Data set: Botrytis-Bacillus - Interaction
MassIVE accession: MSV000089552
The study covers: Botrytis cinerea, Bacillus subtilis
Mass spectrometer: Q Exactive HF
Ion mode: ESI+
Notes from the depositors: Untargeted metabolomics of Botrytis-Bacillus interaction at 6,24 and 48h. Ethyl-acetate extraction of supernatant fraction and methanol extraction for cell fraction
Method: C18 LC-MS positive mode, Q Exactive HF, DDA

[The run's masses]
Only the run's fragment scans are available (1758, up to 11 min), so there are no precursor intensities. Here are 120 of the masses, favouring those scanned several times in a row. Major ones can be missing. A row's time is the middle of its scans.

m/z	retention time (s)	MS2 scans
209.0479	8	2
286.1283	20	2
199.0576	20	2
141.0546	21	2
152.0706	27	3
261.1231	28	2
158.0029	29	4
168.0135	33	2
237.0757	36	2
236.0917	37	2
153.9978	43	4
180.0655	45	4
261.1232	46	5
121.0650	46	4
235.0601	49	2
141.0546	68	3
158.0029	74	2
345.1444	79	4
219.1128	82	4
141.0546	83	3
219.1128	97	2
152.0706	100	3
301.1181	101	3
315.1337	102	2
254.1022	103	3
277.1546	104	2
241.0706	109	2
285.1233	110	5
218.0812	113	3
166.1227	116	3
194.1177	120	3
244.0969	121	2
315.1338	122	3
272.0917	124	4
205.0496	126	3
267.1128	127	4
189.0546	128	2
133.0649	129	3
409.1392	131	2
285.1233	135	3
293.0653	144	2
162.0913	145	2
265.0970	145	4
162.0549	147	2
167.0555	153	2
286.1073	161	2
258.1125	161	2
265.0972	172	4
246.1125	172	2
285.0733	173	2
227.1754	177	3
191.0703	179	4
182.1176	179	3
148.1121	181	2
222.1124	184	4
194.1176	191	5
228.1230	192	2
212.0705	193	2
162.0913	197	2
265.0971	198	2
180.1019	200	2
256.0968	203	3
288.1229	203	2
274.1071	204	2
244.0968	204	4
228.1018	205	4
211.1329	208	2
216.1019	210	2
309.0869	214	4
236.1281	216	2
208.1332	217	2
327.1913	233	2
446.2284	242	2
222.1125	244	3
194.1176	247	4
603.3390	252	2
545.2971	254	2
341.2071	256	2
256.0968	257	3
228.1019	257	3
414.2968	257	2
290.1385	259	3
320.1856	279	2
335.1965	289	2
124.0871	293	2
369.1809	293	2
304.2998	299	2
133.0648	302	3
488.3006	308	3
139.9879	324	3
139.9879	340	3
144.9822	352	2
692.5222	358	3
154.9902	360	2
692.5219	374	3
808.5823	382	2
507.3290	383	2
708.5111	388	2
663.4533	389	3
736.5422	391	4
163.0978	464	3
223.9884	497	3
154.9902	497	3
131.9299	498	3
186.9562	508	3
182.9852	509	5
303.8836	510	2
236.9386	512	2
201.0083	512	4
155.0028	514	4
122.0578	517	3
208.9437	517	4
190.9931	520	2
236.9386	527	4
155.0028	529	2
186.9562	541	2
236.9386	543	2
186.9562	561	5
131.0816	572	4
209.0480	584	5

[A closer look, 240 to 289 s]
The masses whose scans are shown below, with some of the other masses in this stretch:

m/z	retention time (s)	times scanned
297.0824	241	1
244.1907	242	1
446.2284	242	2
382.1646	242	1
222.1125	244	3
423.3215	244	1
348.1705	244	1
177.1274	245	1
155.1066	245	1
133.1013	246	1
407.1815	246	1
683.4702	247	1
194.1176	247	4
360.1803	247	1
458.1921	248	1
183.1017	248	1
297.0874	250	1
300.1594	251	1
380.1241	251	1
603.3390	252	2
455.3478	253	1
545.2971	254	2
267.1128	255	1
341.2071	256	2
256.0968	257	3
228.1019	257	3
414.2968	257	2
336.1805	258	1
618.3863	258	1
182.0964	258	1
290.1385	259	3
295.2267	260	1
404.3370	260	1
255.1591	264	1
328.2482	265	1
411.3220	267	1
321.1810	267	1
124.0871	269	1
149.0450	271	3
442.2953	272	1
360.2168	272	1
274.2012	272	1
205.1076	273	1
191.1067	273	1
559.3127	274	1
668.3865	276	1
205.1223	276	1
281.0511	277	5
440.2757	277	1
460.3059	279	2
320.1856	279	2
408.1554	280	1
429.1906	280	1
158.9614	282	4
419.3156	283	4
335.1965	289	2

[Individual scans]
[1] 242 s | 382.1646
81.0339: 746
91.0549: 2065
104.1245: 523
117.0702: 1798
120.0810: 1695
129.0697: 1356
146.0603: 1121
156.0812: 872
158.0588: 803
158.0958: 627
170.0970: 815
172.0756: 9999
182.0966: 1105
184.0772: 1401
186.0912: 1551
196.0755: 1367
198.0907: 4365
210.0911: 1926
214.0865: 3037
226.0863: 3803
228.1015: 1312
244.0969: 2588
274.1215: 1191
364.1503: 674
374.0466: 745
The ion is C22H24NO5+.
Fragment ions:
81.0339 C5H5O+
91.0549 C7H7+
117.0702 C9H9+
120.0810 C8H10N+
129.0697 C10H9+
146.0603 C9H8NO+
156.0812 C11H10N+
158.0958 C11H12N+
170.0970 C12H12N+
172.0756 C11H10NO+
182.0966 C13H12N+
186.0912 C12H12NO+
196.0755 C13H10NO+
198.0907 C13H12NO+
210.0911 C14H12NO+
214.0865 C13H12NO2+
226.0863 C14H12NO2+
228.1015 C14H14NO2+
244.0969 C14H14NO3+

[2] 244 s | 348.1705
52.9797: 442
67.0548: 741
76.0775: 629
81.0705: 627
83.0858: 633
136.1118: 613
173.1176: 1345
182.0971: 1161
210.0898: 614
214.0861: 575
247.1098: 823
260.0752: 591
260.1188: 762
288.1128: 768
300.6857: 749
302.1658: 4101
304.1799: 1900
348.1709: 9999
The ion is C21H22N3O2+.
Possible structures for C21H21N3O2 [M+H]+ (probability):
O=COCNc1n[nH]c2cccc(-c3ccc(C4=CCCCC4)cc3)c12 0.10
O=C(O)CNc1n[nH]c2cccc(-c3ccc(C4=CCCCC4)cc3)c12 0.03
other 0.87
Fragment ions:
67.0548 C5H7+
81.0705 C6H9+
83.0858 C6H11+
136.1118 C9H14N+
182.0971 C13H12N+
214.0861 C13H12NO2+
260.1188 C17H14N3+
288.1128 C18H14N3O+
302.1658 C20H20N3+
348.1709 C21H22N3O2+ (precursor)

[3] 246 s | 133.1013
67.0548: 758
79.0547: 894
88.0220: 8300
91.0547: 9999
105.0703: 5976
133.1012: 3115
The ion is C10H13+.
Fragment ions:
67.0548 C5H7+
79.0547 C6H7+
91.0547 C7H7+
105.0703 C8H9+
133.1012 C10H13+ (precursor)

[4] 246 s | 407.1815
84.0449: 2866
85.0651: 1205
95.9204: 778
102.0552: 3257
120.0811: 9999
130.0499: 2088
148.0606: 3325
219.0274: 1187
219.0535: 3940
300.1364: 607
Ion C20H27N2O7+, likely [M+H]+ of C20H26N2O7; structure open. Class: Carboxylic acids and derivatives.
Possible structures for C20H26N2O7 [M+H]+ (probability):
CC(C)CC(=O)C(=O)NC(Cc1ccccc1)C(=O)NC(CCC(=O)O)C(=O)O (in silico) 0.09
CC(C)CC(=O)C(=O)NC(CCC(=O)O)C(=O)NC(Cc1ccccc1)C(=O)O (in silico) 0.05
other 0.86
Fragment ions:
84.0449 C4H6NO+
85.0651 C5H9O+
102.0552 C4H8NO2+
120.0811 C8H10N+
130.0499 C5H8NO3+
148.0606 C5H10NO4+
219.0535 C11H9NO4+•

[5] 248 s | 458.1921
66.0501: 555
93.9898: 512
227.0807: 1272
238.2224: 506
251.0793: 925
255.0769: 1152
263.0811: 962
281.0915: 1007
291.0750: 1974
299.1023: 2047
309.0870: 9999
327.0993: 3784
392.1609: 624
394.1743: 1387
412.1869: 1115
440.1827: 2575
Ion C23H28N3O7+, likely [M+H]+ of C23H27N3O7; structure open.
Fragment ions:
255.0769 C14H11N2O3+
263.0811 C16H11N2O2+
291.0750 C14H13NO6+•
299.1023 C16H15N2O4+
309.0870 C17H13N2O4+
392.1609 C22H22N3O4+
394.1743 C19H26N2O7+•
412.1869 C22H26N3O5+
440.1827 C23H26N3O6+

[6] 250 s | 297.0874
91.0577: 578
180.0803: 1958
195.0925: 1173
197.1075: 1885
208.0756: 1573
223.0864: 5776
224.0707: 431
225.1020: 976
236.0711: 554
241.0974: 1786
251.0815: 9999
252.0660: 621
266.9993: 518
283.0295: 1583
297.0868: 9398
The ion is C16H13N2O4+.
Fragment ions:
180.0803 C13H10N+
195.0925 C13H11N2+
197.1075 C13H13N2+
208.0756 C14H10NO+
223.0864 C14H11N2O+
224.0707 C14H10NO2+
225.1020 C14H13N2O+
236.0711 C15H10NO2+
241.0974 C14H13N2O2+
251.0815 C15H11N2O2+
252.0660 C15H10NO3+
297.0868 C16H13N2O4+ (precursor)

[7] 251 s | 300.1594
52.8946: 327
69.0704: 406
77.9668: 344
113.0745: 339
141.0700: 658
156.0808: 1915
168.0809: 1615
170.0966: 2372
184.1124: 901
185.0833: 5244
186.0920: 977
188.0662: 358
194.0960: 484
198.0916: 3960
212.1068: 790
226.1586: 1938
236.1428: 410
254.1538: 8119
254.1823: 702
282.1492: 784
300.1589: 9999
The ion is C18H22NO3+. Class: Carboxylic acids and derivatives.
Fragment ions:
69.0704 C5H9+
141.0700 C11H9+
156.0808 C11H10N+
168.0809 C12H10N+
170.0966 C12H12N+
184.1124 C13H14N+
185.0833 C12H11NO+•
186.0920 C12H12NO+
194.0960 C14H12N+
198.0916 C13H12NO+
212.1068 C14H14NO+
226.1586 C16H20N+
236.1428 C17H18N+
254.1538 C17H20NO+
282.1492 C18H20NO2+
300.1589 C18H22NO3+ (precursor)

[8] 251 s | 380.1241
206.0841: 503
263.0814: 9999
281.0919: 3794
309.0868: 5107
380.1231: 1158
Ion C20H18N3O5+, likely [M+H]+ of C20H17N3O5; structure open.
Possible structures for C20H17N3O5 [M+H]+ (probability):
CC(NC(=O)c1cc2c([nH]c3ccccc32)c(-c2ccc(CO)o2)n1)C(=O)O (in silico) 0.20
other 0.80
Fragment ions:
263.0814 C16H11N2O2+
281.0919 C16H13N2O3+
309.0868 C17H13N2O4+
380.1231 C20H18N3O5+ (precursor)

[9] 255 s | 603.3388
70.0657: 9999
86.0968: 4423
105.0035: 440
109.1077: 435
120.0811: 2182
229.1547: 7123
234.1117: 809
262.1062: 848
The ion is C31H47N4O8+. Class: Polypeptides.
Fragment ions:
70.0657 C4H8N+
86.0968 C5H12N+
120.0811 C8H10N+
229.1547 C11H21N2O3+

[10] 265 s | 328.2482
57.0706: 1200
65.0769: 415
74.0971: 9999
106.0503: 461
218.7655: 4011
The ion is C18H34NO4+.
Fragment ions:
57.0706 C4H9+
74.0971 C4H12N+
106.0503 C3H8NO3+

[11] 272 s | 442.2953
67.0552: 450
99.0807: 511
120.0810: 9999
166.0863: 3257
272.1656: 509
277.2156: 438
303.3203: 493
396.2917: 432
Ion C27H40NO4+, likely [M+H]+ of C27H39NO4; structure open. Class: Carboxylic acids and derivatives.
Fragment ions:
67.0552 C5H7+
99.0807 C6H11O+
120.0810 C8H10N+
166.0863 C9H12NO2+
272.1656 C17H22NO2+

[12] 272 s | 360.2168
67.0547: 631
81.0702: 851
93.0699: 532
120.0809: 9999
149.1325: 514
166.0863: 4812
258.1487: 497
The ion is C21H30NO4+. Class: Carboxylic acids and derivatives.
Fragment ions:
67.0547 C5H7+
81.0702 C6H9+
93.0699 C7H9+
120.0809 C8H10N+
149.1325 C11H17+
166.0863 C9H12NO2+
258.1487 C16H20NO2+

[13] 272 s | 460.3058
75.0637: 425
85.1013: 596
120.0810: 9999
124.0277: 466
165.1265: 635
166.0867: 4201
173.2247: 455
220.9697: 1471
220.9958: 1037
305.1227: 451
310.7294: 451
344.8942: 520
Ion C27H42NO5+, likely [M+H]+ of C27H41NO5; structure open. Class: Carboxylic acids and derivatives.
Fragment ions:
85.1013 C6H13+
120.0810 C8H10N+
166.0867 C9H12NO2+

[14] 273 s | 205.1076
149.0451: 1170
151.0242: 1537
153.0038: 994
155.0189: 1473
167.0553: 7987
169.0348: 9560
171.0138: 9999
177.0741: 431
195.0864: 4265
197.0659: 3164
Losses from the precursor: C4H8 to 149.0451. Small ions: 149.0451 C5H9O5+.

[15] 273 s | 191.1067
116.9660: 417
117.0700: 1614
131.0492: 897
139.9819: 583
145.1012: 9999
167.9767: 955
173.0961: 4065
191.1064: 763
Likely Butylphthalide, CCCCC1OC(=O)c2ccccc21 (C12H14O2, [M+H]+). Class: Benzofurans.
Possible structures for C12H14O2 [M+H]+ (probability):
Butylphthalide, CCCCC1OC(=O)c2ccccc21 0.74
other 0.26
Fragment ions:
117.0700 C9H9+
131.0492 C9H7O+
145.1012 C11H13+
173.0961 C12H13O+
191.1064 C12H15O2+ (precursor)

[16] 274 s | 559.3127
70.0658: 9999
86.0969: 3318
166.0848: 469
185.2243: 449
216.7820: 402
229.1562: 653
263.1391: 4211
Tentative composition C29H43N4O7+.
Fragment ions:
70.0658 C4H8N+
86.0969 C5H12N+
263.1391 C14H19N2O3+

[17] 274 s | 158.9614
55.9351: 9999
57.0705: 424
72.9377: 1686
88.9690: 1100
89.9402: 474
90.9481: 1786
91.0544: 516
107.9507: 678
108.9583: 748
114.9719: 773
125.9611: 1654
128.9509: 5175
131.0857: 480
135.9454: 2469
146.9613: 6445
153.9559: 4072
Reads as salt cluster ion.

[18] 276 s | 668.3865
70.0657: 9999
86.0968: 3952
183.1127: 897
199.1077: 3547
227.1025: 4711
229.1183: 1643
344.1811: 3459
Tentative composition C32H54N5O10+.
Fragment ions:
70.0657 C4H8N+
86.0968 C5H12N+
183.1127 C9H15N2O2+
199.1077 C9H15N2O3+
227.1025 C10H15N2O4+
229.1183 C10H17N2O4+

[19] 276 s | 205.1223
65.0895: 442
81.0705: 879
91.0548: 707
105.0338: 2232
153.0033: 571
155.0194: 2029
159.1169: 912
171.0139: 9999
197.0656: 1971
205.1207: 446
Ion C13H17O2+, likely [M+H]+ of C13H16O2; structure open. Some main peaks are unassigned, so the spectrum may be mixed.

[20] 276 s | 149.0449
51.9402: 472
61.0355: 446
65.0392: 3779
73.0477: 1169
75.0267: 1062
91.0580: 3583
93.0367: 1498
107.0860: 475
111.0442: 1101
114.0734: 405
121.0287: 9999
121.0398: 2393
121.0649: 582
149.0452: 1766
Small ions: 111.0442 C6H7O2+.

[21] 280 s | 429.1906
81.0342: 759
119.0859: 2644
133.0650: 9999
Tentative composition C24H29O7+.
Fragment ions:
81.0342 C5H5O+
119.0859 C9H11+
133.0650 C9H9O+

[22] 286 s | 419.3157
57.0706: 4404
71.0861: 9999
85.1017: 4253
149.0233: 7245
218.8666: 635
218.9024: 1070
Ion C26H43O4+, likely [M+H]+ of C26H42O4; structure open. Class: Benzene and substituted derivatives.
Fragment ions:
57.0706 C4H9+
71.0861 C5H11+
85.1017 C6H13+
149.0233 C8H5O3+

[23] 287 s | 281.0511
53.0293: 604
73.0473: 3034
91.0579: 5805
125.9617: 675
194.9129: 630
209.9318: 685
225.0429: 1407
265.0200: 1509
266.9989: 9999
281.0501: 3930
Reads as siloxane background ion.

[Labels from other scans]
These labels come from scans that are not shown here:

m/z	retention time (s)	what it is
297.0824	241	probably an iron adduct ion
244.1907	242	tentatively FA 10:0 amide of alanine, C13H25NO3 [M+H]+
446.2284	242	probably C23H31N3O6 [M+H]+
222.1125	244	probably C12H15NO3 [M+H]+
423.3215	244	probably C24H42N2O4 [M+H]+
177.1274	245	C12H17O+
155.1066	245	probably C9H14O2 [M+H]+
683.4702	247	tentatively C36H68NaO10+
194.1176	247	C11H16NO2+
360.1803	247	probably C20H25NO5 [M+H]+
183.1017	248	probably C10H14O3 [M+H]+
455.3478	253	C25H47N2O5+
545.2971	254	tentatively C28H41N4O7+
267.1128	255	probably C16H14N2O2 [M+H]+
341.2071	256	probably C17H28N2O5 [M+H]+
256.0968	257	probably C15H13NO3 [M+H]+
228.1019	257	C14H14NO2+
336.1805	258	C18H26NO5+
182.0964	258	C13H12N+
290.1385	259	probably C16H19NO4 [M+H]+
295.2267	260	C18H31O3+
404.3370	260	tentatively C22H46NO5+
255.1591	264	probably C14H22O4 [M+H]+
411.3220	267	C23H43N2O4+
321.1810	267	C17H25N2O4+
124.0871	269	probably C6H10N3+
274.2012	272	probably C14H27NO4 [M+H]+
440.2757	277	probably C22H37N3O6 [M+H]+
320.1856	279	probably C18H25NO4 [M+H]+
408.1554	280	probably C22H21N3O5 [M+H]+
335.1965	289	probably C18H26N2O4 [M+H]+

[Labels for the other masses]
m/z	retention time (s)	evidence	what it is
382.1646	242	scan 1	C22H24NO5+
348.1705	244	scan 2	C21H22N3O2+
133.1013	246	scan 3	C10H13+
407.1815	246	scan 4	probably C20H26N2O7 [M+H]+
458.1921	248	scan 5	probably C23H27N3O7 [M+H]+
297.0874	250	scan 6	C16H13N2O4+
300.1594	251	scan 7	C18H22NO3+
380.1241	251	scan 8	probably C20H17N3O5 [M+H]+
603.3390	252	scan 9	C31H47N4O8+
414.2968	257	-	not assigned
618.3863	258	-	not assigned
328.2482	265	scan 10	C18H34NO4+
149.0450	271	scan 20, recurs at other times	not assigned (perhaps background, or a peak's tail)
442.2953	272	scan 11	probably C27H39NO4 [M+H]+
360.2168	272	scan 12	C21H30NO4+
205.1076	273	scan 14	not assigned
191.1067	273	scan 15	likely Butylphthalide, C12H14O2 [M+H]+
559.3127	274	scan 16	tentatively C29H43N4O7+
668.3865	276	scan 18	tentatively C32H54N5O10+
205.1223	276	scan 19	probably C13H16O2 [M+H]+ (the spectrum may be mixed)
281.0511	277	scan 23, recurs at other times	probably a siloxane background ion (perhaps background, or a peak's tail)
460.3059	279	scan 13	probably C27H41NO5 [M+H]+
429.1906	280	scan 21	tentatively C24H29O7+
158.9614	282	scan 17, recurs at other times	probably a salt cluster ion (perhaps background, or a peak's tail)
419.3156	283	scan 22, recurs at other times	probably C26H42O4 [M+H]+ (perhaps background, or a peak's tail)